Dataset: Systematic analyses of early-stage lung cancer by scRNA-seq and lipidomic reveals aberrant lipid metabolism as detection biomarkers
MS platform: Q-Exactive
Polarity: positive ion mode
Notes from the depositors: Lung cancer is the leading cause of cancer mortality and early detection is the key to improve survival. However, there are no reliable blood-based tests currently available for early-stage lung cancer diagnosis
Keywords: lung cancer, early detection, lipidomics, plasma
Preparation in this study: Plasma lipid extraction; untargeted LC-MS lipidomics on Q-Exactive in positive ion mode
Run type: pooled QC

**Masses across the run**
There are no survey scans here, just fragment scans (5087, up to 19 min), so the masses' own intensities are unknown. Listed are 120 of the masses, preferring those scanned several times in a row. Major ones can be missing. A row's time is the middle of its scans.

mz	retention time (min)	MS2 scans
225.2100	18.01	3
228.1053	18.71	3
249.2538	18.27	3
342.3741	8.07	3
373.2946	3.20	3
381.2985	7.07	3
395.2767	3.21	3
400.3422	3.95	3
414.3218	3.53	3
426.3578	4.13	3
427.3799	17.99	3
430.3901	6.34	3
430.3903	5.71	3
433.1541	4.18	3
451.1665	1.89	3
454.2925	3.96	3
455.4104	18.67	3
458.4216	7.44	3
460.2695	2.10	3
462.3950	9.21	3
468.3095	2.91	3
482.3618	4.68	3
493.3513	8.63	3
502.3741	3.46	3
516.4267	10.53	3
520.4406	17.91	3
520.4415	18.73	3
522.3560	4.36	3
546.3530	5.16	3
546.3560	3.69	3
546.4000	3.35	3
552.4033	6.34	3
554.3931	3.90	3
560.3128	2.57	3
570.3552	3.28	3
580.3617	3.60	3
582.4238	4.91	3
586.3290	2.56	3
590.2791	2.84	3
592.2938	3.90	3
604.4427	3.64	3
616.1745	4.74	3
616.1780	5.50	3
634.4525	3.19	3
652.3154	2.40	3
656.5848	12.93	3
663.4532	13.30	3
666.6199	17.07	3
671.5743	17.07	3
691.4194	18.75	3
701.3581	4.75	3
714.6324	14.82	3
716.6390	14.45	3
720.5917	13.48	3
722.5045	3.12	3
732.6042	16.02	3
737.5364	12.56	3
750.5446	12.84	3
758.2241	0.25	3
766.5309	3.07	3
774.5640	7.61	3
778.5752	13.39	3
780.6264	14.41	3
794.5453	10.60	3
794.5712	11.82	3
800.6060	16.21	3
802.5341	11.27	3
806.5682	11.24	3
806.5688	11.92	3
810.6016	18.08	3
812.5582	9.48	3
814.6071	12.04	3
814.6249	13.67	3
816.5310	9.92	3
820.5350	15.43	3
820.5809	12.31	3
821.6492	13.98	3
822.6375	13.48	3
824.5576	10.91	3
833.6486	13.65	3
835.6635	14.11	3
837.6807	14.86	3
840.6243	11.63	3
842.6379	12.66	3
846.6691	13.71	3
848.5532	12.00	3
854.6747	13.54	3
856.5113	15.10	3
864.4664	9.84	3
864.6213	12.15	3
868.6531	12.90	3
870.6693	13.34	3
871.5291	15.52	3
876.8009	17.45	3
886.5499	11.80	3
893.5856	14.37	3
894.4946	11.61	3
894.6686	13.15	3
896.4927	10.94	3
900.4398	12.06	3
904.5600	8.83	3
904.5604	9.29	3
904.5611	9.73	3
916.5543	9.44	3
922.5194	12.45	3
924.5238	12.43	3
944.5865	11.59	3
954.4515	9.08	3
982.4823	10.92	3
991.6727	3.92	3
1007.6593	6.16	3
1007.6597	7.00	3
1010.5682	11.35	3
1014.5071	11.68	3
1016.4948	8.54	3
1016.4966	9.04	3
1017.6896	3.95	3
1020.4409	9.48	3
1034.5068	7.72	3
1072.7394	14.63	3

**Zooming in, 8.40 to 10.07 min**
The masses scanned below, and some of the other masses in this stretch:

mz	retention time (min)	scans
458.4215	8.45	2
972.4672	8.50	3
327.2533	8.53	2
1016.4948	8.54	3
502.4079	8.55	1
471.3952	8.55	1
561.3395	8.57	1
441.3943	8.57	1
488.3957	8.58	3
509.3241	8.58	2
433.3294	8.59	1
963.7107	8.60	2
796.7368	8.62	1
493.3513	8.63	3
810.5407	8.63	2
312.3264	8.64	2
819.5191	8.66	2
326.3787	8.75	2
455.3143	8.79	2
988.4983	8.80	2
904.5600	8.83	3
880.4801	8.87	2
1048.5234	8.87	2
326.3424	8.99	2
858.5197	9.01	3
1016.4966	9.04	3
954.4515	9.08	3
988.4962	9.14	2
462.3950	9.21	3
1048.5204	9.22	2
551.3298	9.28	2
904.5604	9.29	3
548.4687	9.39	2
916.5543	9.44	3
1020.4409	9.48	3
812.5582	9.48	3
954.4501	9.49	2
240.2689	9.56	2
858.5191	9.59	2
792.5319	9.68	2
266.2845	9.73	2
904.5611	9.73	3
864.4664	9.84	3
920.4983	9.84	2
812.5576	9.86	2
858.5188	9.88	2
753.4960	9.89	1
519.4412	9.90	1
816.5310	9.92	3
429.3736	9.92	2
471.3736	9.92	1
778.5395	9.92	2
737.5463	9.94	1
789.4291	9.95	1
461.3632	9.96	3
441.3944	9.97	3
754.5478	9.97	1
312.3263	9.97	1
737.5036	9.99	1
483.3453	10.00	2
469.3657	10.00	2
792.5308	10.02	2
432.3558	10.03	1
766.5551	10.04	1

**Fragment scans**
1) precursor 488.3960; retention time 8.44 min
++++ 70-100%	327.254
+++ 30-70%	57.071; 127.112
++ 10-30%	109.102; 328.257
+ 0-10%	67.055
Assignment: Best ion formula, uncertain: C27H54NO6+.
Peak formulas, by exact mass: 327.254 C19H35O4+ | 127.112 C8H15O+ | 109.102 C8H13+ | 67.055 C5H7+ | 57.071 C4H9+

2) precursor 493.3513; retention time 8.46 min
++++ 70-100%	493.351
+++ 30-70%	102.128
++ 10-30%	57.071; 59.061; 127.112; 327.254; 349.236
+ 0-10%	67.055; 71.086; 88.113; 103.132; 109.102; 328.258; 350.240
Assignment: Ion formula C27H50NaO6+; adduct and structure open. Class: Glycerolipids.
Peak formulas, by exact mass: 493.351 C27H50NaO6+ (precursor) | 349.236 C19H34NaO4+ | 127.112 C8H15O+ | 109.102 C8H13+ | 71.086 C5H11+ | 67.055 C5H7+ | 57.071 C4H9+

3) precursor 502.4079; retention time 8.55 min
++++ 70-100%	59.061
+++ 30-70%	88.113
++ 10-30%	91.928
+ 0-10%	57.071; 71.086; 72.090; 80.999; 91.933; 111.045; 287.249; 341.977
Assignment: Small ions: 88.113 C5H14N+, 71.086 C5H11+, 59.061 C2H7N2+, 57.071 C4H9+. No confident formula. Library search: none.

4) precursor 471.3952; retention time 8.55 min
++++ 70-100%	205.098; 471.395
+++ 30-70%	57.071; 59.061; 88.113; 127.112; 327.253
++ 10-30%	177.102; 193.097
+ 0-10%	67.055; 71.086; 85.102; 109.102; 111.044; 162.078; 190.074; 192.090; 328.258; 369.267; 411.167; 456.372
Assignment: Small ions: 109.102 C8H13+, 88.113 C5H14N+, 71.086 C5H11+, 67.055 C5H7+, 59.061 C2H7N2+, 57.071 C4H9+. No confident formula. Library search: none.

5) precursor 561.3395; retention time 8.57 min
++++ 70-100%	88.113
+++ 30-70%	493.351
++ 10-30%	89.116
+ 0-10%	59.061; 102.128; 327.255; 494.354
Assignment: Small ions: 102.128 C6H16N+, 88.113 C5H14N+, 59.061 C2H7N2+. No confident formula. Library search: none.

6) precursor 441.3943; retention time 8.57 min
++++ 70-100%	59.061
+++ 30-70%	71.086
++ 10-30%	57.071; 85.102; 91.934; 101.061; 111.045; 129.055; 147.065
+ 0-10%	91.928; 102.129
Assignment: C27H53O4+; most likely C27H52O4 as [M+H]+. No structure assigned. Class: Fatty Acyls.
Chance of each structure for C27H52O4 [M+H]+: CCCCCCCCCCCCCOC(=O)CCCCC(=O)OCCCCCCCC (in silico), p=0.14 | other, p=0.86
Peak formulas, by exact mass: 147.065 C6H11O4+ | 129.055 C6H9O3+ | 111.045 C6H7O2+ | 101.061 C5H9O2+ | 85.102 C6H13+ | 71.086 C5H11+ | 57.071 C4H9+

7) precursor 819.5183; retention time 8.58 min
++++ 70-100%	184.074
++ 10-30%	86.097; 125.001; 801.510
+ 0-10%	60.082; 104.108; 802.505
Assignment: Neutral losses: H2O to 801.510. Small ions: 104.108 C5H14NO+, 86.097 C5H12N+, 60.082 C3H10N+. No confident formula. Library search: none.

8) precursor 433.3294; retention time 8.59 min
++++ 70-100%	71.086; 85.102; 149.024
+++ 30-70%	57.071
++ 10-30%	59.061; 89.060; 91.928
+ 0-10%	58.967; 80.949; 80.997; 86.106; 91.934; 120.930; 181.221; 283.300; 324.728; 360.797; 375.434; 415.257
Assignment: C27H45O4+; most likely C27H44O4 as [M+H]+. No structure assigned. Class: Benzene and substituted derivatives.
Chance of each structure for C27H44O4 [M+H]+: CC(C)CCCCCCCOC(=O)c1ccccc1C(=O)OCCCCCCC(C)C, p=0.14 | 2-O-decyl 1-O-nonyl benzene-1,2-dicarboxylate, CCCCCCCCCCOC(=O)c1ccccc1C(=O)OCCCCCCCCC, p=0.09 | other, p=0.77
Peak formulas, by exact mass: 283.300 C19H39O+ | 149.024 C8H5O3+ | 85.102 C6H13+ | 80.997 C4HO2+ | 71.086 C5H11+ | 57.071 C4H9+

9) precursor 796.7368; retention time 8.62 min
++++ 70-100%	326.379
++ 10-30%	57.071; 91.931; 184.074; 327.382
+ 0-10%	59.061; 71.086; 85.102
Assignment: Small ions: 85.102 C6H13+, 71.086 C5H11+, 59.061 C2H7N2+, 57.071 C4H9+. No confident formula. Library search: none.

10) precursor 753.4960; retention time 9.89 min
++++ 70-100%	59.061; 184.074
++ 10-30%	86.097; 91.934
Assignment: Small ions: 86.097 C5H12N+, 59.061 C2H7N2+. No confident formula. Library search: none.

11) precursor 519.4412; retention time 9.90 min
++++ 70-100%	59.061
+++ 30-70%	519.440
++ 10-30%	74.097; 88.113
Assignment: Ion formula C31H60NaO4+; adduct and structure open. This ion alone may not settle the call. Much of the strong signal is not assigned to this ion.

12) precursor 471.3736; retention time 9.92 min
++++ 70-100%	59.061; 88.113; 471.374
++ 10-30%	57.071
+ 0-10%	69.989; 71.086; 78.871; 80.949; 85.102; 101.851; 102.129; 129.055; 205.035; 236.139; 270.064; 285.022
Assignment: Small ions: 102.129 C6H16N+, 88.113 C5H14N+, 85.102 C6H13+, 71.086 C5H11+, 59.061 C2H7N2+, 57.071 C4H9+. No confident formula. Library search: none.

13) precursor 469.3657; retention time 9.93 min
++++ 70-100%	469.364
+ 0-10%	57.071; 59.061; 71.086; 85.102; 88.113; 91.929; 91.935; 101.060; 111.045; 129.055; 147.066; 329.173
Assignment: Small ions: 88.113 C5H14N+, 85.102 C6H13+, 71.086 C5H11+, 59.061 C2H7N2+, 57.071 C4H9+. Formula candidates: C26H49N2O5+ 0.09. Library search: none.

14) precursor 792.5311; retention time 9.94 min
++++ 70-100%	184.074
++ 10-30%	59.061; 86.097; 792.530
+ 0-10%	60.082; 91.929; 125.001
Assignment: Small ions: 86.097 C5H12N+, 60.082 C3H10N+, 59.061 C2H7N2+. No confident formula. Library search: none.

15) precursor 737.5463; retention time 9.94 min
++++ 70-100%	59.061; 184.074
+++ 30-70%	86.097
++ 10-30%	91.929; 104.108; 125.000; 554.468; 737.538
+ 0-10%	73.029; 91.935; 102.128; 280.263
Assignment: Small ions: 104.108 C5H14NO+, 102.128 C6H16N+, 86.097 C5H12N+, 59.061 C2H7N2+. Often a marker: 104.108 (choline); isomers are possible. No confident formula. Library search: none.

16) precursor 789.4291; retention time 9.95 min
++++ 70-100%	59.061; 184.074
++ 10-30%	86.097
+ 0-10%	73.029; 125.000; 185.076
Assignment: Small ions: 86.097 C5H12N+, 59.061 C2H7N2+. No confident formula. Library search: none.

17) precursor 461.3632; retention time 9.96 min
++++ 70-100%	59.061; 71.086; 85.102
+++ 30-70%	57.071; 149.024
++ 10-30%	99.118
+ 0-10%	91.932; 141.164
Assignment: Ion formula C29H49O4+; adduct and structure open. Class: Benzene and substituted derivatives.
Peak formulas, by exact mass: 149.024 C8H5O3+ | 141.164 C10H21+ | 99.118 C7H15+ | 85.102 C6H13+ | 71.086 C5H11+ | 57.071 C4H9+

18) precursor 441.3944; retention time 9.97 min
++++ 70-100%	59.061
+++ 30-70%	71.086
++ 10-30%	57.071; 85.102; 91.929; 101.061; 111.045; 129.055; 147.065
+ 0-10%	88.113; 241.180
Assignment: C27H53O4+; most likely C27H52O4 as [M+H]+. No structure assigned. Class: Fatty Acyls.
Chance of each structure for C27H52O4 [M+H]+: CCCCCCCCCCCCCOC(=O)CCCCC(=O)OCCCCCCCC (in silico), p=0.14 | other, p=0.86
Peak formulas, by exact mass: 241.180 C14H25O3+ | 147.065 C6H11O4+ | 129.055 C6H9O3+ | 111.045 C6H7O2+ | 101.061 C5H9O2+ | 85.102 C6H13+ | 71.086 C5H11+ | 57.071 C4H9+

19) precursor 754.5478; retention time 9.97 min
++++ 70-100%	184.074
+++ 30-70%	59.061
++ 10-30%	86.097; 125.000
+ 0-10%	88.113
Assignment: Tentatively the lipid PC 34:4 (C42H76NO8P, [M+H]+).
Peak formulas, by exact mass: 125.000 C2H6O4P+ | 88.113 C5H14N+ | 86.097 C5H12N+

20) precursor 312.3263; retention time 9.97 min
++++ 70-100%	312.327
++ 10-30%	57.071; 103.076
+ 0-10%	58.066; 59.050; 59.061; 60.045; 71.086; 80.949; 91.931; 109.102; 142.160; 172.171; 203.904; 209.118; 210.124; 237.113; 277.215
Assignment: Best ion formula, uncertain: C20H42NO+. A better scan would help confirm this.
Chance of each structure for C20H41NO [M+H]+: N-decyldecanamide, CCCCCCCCCCNC(=O)CCCCCCCCC, p=0.09 | Icosanamide, CCCCCCCCCCCCCCCCCCCC(N)=O, p=0.07 | other, p=0.84
Peak formulas, by exact mass: 312.327 C20H42NO+ (precursor) | 172.171 C10H22NO+ | 142.160 C9H20N+ | 109.102 C8H13+ | 71.086 C5H11+ | 60.045 C2H6NO+ | 59.050 C3H7O+ | 58.066 C3H8N+ | 57.071 C4H9+

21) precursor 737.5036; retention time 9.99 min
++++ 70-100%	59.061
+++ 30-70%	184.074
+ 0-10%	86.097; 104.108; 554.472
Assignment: Small ions: 104.108 C5H14NO+, 86.097 C5H12N+, 59.061 C2H7N2+. No confident formula. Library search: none.

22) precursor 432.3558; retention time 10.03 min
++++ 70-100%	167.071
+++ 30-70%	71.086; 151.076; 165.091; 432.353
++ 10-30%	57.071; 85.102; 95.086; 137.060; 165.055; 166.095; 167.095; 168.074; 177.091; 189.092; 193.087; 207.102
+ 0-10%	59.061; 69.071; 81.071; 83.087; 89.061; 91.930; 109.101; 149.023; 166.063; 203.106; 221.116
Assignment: Small ions: 95.086 C7H11+, 89.061 C4H9O2+, 85.102 C6H13+, 83.087 C6H11+, 81.071 C6H9+, 71.086 C5H11+, 69.071 C5H9+, 59.061 C2H7N2+, 57.071 C4H9+. No confident formula. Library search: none.

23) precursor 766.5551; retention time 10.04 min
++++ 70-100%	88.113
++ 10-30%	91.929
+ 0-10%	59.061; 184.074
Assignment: Small ions: 88.113 C5H14N+, 59.061 C2H7N2+. No confident formula. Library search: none.

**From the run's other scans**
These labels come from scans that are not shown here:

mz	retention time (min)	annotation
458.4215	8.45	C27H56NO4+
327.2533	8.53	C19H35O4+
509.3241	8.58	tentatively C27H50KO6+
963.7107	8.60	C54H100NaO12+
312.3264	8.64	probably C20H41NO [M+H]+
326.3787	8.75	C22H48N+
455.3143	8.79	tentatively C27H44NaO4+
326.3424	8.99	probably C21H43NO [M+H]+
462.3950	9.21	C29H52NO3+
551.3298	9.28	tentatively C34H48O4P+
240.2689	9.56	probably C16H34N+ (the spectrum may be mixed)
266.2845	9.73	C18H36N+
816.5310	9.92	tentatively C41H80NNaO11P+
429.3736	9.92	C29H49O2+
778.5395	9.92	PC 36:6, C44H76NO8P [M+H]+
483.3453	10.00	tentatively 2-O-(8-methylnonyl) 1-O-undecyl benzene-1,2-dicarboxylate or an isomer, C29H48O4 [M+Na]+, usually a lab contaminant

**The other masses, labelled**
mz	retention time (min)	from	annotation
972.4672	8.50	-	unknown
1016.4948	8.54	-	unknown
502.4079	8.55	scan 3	unknown
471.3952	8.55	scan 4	unknown
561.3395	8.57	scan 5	unknown
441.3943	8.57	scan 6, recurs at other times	probably C27H52O4 [M+H]+ (perhaps background, or a peak's tail)
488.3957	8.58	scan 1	tentatively C27H54NO6+
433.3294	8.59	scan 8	probably C27H44O4 [M+H]+
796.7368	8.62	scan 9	unknown
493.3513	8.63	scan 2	C27H50NaO6+
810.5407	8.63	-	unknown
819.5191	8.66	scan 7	unknown
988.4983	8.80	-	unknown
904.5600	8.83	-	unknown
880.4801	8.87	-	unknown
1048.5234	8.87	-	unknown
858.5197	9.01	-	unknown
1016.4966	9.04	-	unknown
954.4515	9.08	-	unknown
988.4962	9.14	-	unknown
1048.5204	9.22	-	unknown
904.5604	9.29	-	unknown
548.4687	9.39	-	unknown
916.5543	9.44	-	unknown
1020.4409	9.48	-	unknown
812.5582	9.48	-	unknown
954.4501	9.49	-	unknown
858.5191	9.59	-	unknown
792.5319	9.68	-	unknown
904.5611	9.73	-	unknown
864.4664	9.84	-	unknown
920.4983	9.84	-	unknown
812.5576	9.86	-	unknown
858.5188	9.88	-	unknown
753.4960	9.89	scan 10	unknown
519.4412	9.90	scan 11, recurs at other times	probably C31H60NaO4+ (the spectrum may be mixed) (perhaps background, or a peak's tail)
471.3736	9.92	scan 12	unknown
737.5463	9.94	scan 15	unknown
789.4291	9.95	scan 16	unknown
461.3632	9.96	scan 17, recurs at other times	C29H49O4+ (perhaps background, or a peak's tail)
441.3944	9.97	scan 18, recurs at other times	probably C27H52O4 [M+H]+ (perhaps background, or a peak's tail)
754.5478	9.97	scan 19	tentatively PC 34:4, C42H76NO8P [M+H]+
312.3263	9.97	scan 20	tentatively C20H42NO+
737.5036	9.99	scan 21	unknown
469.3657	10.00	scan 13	unknown
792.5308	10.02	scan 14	unknown
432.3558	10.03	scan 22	unknown
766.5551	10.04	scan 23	unknown